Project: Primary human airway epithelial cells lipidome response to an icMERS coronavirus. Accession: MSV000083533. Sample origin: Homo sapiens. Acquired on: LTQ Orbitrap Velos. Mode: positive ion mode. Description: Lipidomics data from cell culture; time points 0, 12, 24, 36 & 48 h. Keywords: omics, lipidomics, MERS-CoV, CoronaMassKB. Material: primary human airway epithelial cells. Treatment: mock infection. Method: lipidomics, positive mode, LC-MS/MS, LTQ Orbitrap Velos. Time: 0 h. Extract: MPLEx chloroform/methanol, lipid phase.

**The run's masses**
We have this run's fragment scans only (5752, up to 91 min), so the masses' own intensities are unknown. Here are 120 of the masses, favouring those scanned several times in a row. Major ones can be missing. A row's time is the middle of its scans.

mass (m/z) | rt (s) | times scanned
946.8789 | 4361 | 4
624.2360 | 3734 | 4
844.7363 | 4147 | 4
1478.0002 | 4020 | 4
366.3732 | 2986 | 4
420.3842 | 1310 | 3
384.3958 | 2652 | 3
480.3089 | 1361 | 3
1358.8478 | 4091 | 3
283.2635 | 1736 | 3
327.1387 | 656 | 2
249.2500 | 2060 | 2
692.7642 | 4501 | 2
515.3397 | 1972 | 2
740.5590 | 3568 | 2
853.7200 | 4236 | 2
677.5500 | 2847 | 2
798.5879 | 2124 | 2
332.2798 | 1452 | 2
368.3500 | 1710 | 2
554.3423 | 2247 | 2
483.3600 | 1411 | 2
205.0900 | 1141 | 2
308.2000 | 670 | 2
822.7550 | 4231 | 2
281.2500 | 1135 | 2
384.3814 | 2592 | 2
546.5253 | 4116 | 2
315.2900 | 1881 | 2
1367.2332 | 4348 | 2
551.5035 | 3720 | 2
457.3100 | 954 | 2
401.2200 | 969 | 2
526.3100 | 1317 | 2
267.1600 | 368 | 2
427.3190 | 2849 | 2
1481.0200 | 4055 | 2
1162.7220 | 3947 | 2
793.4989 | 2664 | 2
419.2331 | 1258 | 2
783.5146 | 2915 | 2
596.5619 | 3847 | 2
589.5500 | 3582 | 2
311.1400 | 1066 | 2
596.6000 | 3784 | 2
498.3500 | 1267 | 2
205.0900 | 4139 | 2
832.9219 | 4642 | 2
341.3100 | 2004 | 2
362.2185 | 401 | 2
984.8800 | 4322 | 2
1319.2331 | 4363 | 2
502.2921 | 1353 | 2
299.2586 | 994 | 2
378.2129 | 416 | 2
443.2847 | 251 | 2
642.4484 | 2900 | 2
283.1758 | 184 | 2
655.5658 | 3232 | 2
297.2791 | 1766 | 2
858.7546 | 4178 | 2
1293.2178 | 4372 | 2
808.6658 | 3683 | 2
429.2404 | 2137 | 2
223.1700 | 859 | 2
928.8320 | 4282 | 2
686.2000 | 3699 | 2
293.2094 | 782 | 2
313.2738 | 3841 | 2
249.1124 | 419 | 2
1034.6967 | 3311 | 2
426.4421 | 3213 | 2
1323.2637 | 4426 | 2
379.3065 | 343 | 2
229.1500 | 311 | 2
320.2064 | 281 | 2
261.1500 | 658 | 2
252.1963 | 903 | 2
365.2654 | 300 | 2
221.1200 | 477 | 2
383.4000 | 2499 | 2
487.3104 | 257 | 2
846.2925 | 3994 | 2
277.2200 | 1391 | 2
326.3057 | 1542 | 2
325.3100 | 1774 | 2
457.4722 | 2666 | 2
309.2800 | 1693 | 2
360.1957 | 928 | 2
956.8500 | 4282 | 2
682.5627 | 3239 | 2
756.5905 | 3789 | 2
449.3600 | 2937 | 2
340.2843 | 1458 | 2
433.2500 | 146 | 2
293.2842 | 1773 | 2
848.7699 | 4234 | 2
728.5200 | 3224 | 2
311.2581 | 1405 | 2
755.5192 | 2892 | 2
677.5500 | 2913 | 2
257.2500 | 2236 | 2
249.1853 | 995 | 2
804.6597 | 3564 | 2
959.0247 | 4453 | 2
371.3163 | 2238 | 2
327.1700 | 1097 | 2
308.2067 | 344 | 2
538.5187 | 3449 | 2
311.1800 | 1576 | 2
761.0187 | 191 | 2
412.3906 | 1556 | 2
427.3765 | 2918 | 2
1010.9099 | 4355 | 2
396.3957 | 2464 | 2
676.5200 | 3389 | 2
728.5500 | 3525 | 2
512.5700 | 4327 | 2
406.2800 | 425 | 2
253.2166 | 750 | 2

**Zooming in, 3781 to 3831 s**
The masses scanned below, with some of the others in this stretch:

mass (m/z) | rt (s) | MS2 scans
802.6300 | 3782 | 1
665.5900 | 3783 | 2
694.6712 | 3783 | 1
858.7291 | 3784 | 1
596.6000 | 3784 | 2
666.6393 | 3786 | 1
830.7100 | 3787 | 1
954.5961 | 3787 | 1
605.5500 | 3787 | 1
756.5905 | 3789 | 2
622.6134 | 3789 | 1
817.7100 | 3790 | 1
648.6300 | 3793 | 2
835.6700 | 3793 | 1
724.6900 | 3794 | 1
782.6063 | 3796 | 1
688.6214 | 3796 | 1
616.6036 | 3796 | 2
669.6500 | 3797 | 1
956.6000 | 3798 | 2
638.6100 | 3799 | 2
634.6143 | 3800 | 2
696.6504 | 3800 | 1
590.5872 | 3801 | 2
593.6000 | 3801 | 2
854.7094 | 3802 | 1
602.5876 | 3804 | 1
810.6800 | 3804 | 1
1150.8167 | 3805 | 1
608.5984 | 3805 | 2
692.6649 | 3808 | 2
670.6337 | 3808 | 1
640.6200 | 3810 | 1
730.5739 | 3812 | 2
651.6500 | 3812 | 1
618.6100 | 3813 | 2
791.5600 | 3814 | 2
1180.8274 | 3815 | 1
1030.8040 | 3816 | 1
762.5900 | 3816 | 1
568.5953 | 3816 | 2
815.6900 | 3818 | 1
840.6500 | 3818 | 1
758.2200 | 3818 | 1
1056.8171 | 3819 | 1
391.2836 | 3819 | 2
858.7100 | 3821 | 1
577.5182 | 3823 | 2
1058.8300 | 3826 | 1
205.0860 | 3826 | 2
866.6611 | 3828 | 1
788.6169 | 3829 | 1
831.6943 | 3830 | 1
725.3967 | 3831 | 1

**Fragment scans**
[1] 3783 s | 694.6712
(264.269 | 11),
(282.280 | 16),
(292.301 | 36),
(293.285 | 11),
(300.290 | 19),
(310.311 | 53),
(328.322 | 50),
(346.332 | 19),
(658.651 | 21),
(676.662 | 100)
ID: Ion C44H88NO4+, likely [M+H]+ of C44H87NO4; structure open.

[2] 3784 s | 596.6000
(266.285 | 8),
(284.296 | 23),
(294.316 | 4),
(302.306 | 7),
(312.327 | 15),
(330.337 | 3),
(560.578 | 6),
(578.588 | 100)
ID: Neutral losses: H2O (water) to 578.588. C38H77NO3, seen as [M+H]+: Cer 38:0;O2.

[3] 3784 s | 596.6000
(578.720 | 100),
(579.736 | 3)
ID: The ion is C38H78NO3+. This scan alone may not settle the call. Much of the strong signal is not assigned to this ion.

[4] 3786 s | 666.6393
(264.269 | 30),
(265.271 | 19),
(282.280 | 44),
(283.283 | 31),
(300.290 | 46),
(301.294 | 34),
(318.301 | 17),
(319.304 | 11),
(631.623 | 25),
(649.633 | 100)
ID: Assigned product ions: 318.301 C18H40NO3+, 300.290 C18H38NO2+, 282.280 C18H36NO+, 264.269 C18H34N+. The ion is C42H84NO4+.

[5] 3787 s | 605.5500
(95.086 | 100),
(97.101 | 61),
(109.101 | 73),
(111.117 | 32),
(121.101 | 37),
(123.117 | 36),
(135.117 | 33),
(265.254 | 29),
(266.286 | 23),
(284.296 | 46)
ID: Ion formula probably C39H73O4+. This scan alone may not settle the call.

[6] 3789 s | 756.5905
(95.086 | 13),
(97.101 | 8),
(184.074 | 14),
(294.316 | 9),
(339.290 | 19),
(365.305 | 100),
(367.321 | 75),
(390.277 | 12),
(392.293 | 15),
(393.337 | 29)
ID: Peaks explained: 393.337 C25H45O3+, 367.321 C23H43O3+, 365.305 C23H41O3+, 339.290 C21H39O3+. The ion is C43H83NO7P+. Class: Glycerophospholipids.

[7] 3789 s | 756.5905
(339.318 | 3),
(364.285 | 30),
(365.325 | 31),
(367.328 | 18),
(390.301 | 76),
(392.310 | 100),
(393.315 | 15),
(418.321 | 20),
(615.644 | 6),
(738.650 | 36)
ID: Fragment formulas: 390.301 C24H40NO3+, 364.285 C22H38NO3+. Ion C43H83NO7P+, likely [M+H]+ of C43H82NO7P; structure open.

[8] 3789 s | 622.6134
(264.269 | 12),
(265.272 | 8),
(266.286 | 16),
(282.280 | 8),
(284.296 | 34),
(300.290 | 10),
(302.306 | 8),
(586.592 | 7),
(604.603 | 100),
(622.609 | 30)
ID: Fragments: 604.603 C40H78NO2+, 284.296 C18H38NO+. Ion C40H80NO3+, likely [M+H]+ of C40H79NO3; structure open.

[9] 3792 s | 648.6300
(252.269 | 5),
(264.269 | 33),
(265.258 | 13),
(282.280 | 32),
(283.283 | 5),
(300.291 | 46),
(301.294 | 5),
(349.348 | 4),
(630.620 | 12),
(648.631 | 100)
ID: ceramide; Cer 18:1;O2/24:1; C42H81NO3; [M+H]+.

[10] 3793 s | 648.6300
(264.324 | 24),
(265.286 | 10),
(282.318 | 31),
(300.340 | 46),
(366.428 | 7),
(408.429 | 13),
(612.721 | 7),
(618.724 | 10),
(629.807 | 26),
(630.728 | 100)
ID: The ion is C42H82NO3+. This scan alone may not settle the call.

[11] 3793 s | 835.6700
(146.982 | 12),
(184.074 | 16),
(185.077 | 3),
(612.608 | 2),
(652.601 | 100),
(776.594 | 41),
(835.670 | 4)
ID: Fragments: 776.594 C44H84NNaO6P+, 146.982 C2H5NaO4P+. Ion C47H93N2NaO6P+, likely [M+Na]+ of C47H93N2O6P; structure open.

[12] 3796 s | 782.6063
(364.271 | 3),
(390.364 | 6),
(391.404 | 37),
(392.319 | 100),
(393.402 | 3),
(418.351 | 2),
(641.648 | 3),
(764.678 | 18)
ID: The ion is C45H85NO7P+. This scan alone may not settle the call.

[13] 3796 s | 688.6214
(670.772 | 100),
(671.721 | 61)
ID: Ion formula probably C42H83NNaO4+. Another ion of the same compound would help confirm this.

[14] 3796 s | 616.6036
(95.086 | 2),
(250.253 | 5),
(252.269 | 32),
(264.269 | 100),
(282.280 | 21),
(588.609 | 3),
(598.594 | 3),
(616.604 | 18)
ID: The ion is C41H78NO2+.

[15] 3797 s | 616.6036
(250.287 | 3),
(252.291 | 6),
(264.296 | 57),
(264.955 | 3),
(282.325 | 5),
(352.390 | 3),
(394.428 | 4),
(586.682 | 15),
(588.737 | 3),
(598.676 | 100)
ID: The ion is C41H78NO2+. This scan alone may not settle the call. Much of the strong signal is not assigned to this ion.

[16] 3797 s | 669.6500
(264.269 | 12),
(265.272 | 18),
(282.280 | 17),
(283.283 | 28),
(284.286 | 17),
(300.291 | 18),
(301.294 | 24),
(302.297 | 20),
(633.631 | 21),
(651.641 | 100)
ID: Ion C41H85N2O4+, likely [M+H]+ of C41H84N2O4; structure open.
Candidates for C41H84N2O4 [M+H]+, with the chance of each: 0.09 CCCCCCCCCCCCCCC(O)C(O)C(CO)NC(=O)CCCCCCCCCCCCCCCCCCCCCCN (in silico); 0.03 CCCCCCCCCCCCCCCCCCCCCCNC(=O)NC(CO)C(O)C(O)CCCCCCCCCCCCCC (in silico); 0.03 CCCCCCCCCCCCCCC(O)C(O)C(CO)NC(=O)CCCCCCCCN(CCCCCCC)CCCCCCC (in silico); 0.85 something else

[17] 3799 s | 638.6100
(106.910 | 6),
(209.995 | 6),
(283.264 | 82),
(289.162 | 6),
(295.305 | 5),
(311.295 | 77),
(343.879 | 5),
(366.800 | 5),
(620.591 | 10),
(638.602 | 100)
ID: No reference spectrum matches. Ranked ion formulas (unconfirmed): C40H80NO4+ 0.58.

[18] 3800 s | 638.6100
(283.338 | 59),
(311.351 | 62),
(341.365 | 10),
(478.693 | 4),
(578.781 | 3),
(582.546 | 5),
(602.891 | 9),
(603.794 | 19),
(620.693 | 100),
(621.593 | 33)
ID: Ion formula probably C40H80NO4+. This scan alone may not settle the call.

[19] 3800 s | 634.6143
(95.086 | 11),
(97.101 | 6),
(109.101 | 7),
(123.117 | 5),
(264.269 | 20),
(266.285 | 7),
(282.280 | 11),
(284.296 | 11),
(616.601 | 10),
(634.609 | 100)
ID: Level 3: Cer 18:1;O2/23:1 | C41H79NO3 | [M+H]+.

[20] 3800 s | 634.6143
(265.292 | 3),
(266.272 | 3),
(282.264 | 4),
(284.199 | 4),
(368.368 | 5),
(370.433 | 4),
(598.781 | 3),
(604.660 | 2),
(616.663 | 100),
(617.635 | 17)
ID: The ion is C41H80NO3+. This scan alone may not settle the call.

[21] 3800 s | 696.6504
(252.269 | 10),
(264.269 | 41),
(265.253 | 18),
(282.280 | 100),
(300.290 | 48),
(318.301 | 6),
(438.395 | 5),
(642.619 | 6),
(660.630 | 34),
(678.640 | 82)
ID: Ion C43H86NO5+, likely [M+H]+ of C43H85NO5; structure open.

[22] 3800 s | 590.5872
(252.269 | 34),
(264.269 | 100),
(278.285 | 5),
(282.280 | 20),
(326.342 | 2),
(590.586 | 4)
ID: Assigned ions: 282.280 C18H36NO+, 278.285 C19H36N+, 264.269 C18H34N+, 252.269 C17H34N+. ceramide; Cer 18:1;O2/21:0; C39H77NO3; [M+H-H2O]+.

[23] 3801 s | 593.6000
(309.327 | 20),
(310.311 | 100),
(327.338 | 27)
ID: [M+H]+ of C38H76N2O2; probably CCCCCCCCCCCCCCCCCC(=O)NCCNC(=O)CCCCCCCCCCCCCCCCC or a near isomer.

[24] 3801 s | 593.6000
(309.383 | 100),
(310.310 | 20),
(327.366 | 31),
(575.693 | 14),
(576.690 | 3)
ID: The ion is C38H77N2O2+. This scan alone may not settle the call. Much of the strong signal is not assigned to this ion.

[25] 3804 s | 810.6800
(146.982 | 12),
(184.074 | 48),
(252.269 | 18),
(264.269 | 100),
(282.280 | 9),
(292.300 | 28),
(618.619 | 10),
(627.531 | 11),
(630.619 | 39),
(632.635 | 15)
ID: [M+H]+ of HexCer 18:1;O2/24:1, C48H91NO8 (rule-based lipid annotation).

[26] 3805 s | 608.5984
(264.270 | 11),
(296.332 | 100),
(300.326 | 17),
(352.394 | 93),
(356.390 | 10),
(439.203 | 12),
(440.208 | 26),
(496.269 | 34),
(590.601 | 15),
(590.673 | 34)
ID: Assigned product ions: 356.390 C23H50NO+, 352.394 C24H50N+, 300.326 C19H42NO+, 296.332 C20H42N+, 264.270 C18H34N+. The ion is C39H78NO3+.

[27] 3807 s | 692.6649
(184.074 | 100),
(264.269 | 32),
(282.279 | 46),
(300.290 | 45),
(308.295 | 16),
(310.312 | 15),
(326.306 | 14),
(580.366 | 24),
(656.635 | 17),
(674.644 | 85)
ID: Likely inorganic or metal-containing ion. This scan alone may not settle the call.

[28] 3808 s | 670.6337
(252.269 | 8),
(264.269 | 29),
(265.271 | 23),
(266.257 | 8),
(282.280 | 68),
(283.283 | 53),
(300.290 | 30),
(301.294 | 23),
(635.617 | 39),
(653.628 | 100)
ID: Fragment formulas: 300.290 C18H38NO2+, 282.280 C18H36NO+. Ion formula probably C41H84NO5+.

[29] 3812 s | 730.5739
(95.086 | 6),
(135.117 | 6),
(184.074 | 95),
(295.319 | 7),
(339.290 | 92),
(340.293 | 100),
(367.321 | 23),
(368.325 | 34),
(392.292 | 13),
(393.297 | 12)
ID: Fragments: 339.290 C21H39O3+, 184.074 C5H15NO4P+. The ion is C41H81NO7P+.

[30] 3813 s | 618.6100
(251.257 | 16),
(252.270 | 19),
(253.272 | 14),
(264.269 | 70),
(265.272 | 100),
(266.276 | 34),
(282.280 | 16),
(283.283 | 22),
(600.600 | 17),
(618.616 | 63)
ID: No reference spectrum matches. Formula: undetermined. Losses from the precursor: H2O to 600.600.

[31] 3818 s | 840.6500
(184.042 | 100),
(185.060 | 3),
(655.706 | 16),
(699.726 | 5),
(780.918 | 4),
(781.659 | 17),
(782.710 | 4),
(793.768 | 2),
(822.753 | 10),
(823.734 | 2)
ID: Ion formula probably C48H91NO8P+. Much of the strong signal is not assigned to this ion.

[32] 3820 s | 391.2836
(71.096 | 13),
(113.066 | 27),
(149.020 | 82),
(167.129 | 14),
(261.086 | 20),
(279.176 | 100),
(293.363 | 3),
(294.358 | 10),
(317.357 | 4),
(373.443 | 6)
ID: Ion formula probably C24H39O4+. Much of the strong signal is not assigned to this ion.

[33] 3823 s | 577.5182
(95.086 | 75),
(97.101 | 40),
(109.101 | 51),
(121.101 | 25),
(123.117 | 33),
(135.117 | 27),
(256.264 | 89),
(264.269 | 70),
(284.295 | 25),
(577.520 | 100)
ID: The ion is C37H69O4+.

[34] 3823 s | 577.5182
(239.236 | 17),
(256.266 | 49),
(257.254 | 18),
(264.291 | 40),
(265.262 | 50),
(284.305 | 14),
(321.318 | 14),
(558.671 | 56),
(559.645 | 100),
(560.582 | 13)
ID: The ion is C37H69O4+. This scan alone may not settle the call.

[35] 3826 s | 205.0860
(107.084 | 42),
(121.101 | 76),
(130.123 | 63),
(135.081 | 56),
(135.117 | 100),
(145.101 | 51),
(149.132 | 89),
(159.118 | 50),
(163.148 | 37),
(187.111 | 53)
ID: Ion formula probably C12H13O3+. The call may need more than this one scan.

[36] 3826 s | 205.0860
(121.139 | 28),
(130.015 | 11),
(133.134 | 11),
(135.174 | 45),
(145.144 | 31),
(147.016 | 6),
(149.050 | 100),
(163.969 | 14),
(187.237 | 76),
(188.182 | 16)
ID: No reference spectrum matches. Formula: undetermined.

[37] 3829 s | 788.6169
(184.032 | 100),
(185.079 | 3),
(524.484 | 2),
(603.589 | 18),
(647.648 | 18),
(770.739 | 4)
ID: Ion C44H87NO8P+, likely [M+H]+ of C44H86NO8P; structure open. This scan alone may not settle the call.

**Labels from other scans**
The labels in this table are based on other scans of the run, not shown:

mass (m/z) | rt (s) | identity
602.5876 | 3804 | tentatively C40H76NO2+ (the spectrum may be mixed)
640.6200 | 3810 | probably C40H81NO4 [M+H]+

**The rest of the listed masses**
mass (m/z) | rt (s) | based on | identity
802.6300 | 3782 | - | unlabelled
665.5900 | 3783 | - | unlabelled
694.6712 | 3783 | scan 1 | probably C44H87NO4 [M+H]+
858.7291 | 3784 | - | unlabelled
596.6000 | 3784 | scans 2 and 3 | putatively Cer 38:0;O2, C38H77NO3 [M+H]+
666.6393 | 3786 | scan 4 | probably C42H84NO4+
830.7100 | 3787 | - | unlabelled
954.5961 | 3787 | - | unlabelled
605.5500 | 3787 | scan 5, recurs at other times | tentatively C39H73O4+ (perhaps background, or a peak's tail)
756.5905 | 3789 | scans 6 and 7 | probably C43H82NO7P [M+H]+
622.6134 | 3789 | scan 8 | probably C40H79NO3 [M+H]+
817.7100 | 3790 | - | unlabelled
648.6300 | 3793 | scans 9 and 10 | Cer 18:1;O2/24:1, C42H81NO3 [M+H]+
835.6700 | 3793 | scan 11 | probably C47H93N2O6P [M+Na]+
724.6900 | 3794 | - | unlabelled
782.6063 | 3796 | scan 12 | probably C45H85NO7P+
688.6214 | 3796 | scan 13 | tentatively C42H83NNaO4+
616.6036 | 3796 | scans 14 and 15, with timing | probably [M+H-H2O]+ of the molecule that gives 634.6143 (Cer 18:1;O2/23:1)
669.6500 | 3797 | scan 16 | probably C41H84N2O4 [M+H]+
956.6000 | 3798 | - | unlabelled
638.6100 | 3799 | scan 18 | tentatively C40H80NO4+
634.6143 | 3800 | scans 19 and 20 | Cer 18:1;O2/23:1, C41H79NO3 [M+H]+
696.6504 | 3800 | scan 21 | probably C43H85NO5 [M+H]+
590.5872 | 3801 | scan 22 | Cer 18:1;O2/21:0, C39H77NO3 [M+H-H2O]+
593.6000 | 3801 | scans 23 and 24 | likely CCCCCCCCCCCCCCCCCC(=O)NCCNC(=O)CCCCCCCCCCCCCCCCC or an isomer, C38H76N2O2 [M+H]+, usually a lab contaminant
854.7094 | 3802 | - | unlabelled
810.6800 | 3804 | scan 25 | HexCer 18:1;O2/24:1, C48H91NO8 [M+H]+
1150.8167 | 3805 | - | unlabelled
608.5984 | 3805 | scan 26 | C39H78NO3+
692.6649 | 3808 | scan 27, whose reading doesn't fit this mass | unlabelled
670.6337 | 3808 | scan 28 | tentatively C41H84NO5+
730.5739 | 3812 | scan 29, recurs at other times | C41H81NO7P+ (perhaps background, or a peak's tail)
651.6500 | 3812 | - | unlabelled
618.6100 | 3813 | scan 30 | unlabelled
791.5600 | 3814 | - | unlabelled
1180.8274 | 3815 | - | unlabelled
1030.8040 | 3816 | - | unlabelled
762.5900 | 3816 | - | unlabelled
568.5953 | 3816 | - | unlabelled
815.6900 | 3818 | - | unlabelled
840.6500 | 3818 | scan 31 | tentatively C48H91NO8P+ (the spectrum may be mixed)
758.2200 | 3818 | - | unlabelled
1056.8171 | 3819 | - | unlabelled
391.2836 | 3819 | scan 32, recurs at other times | tentatively C24H39O4+ (the spectrum may be mixed) (perhaps background, or a peak's tail)
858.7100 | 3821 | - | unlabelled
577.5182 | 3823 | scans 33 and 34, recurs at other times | C37H69O4+ (perhaps background, or a peak's tail)
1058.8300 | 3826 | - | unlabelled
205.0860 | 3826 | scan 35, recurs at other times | tentatively C12H13O3+ (perhaps background, or a peak's tail)
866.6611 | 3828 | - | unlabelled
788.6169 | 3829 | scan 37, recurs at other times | probably C44H86NO8P [M+H]+ (perhaps background, or a peak's tail)
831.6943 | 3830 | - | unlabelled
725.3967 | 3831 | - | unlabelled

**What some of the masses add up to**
- At 3800 s, 2 masses probably come from one molecule, Cer 18:1;O2/23:1 (C41H79NO3): 634.6143 [M+H]+ and 616.6036 [M+H-H2O]+.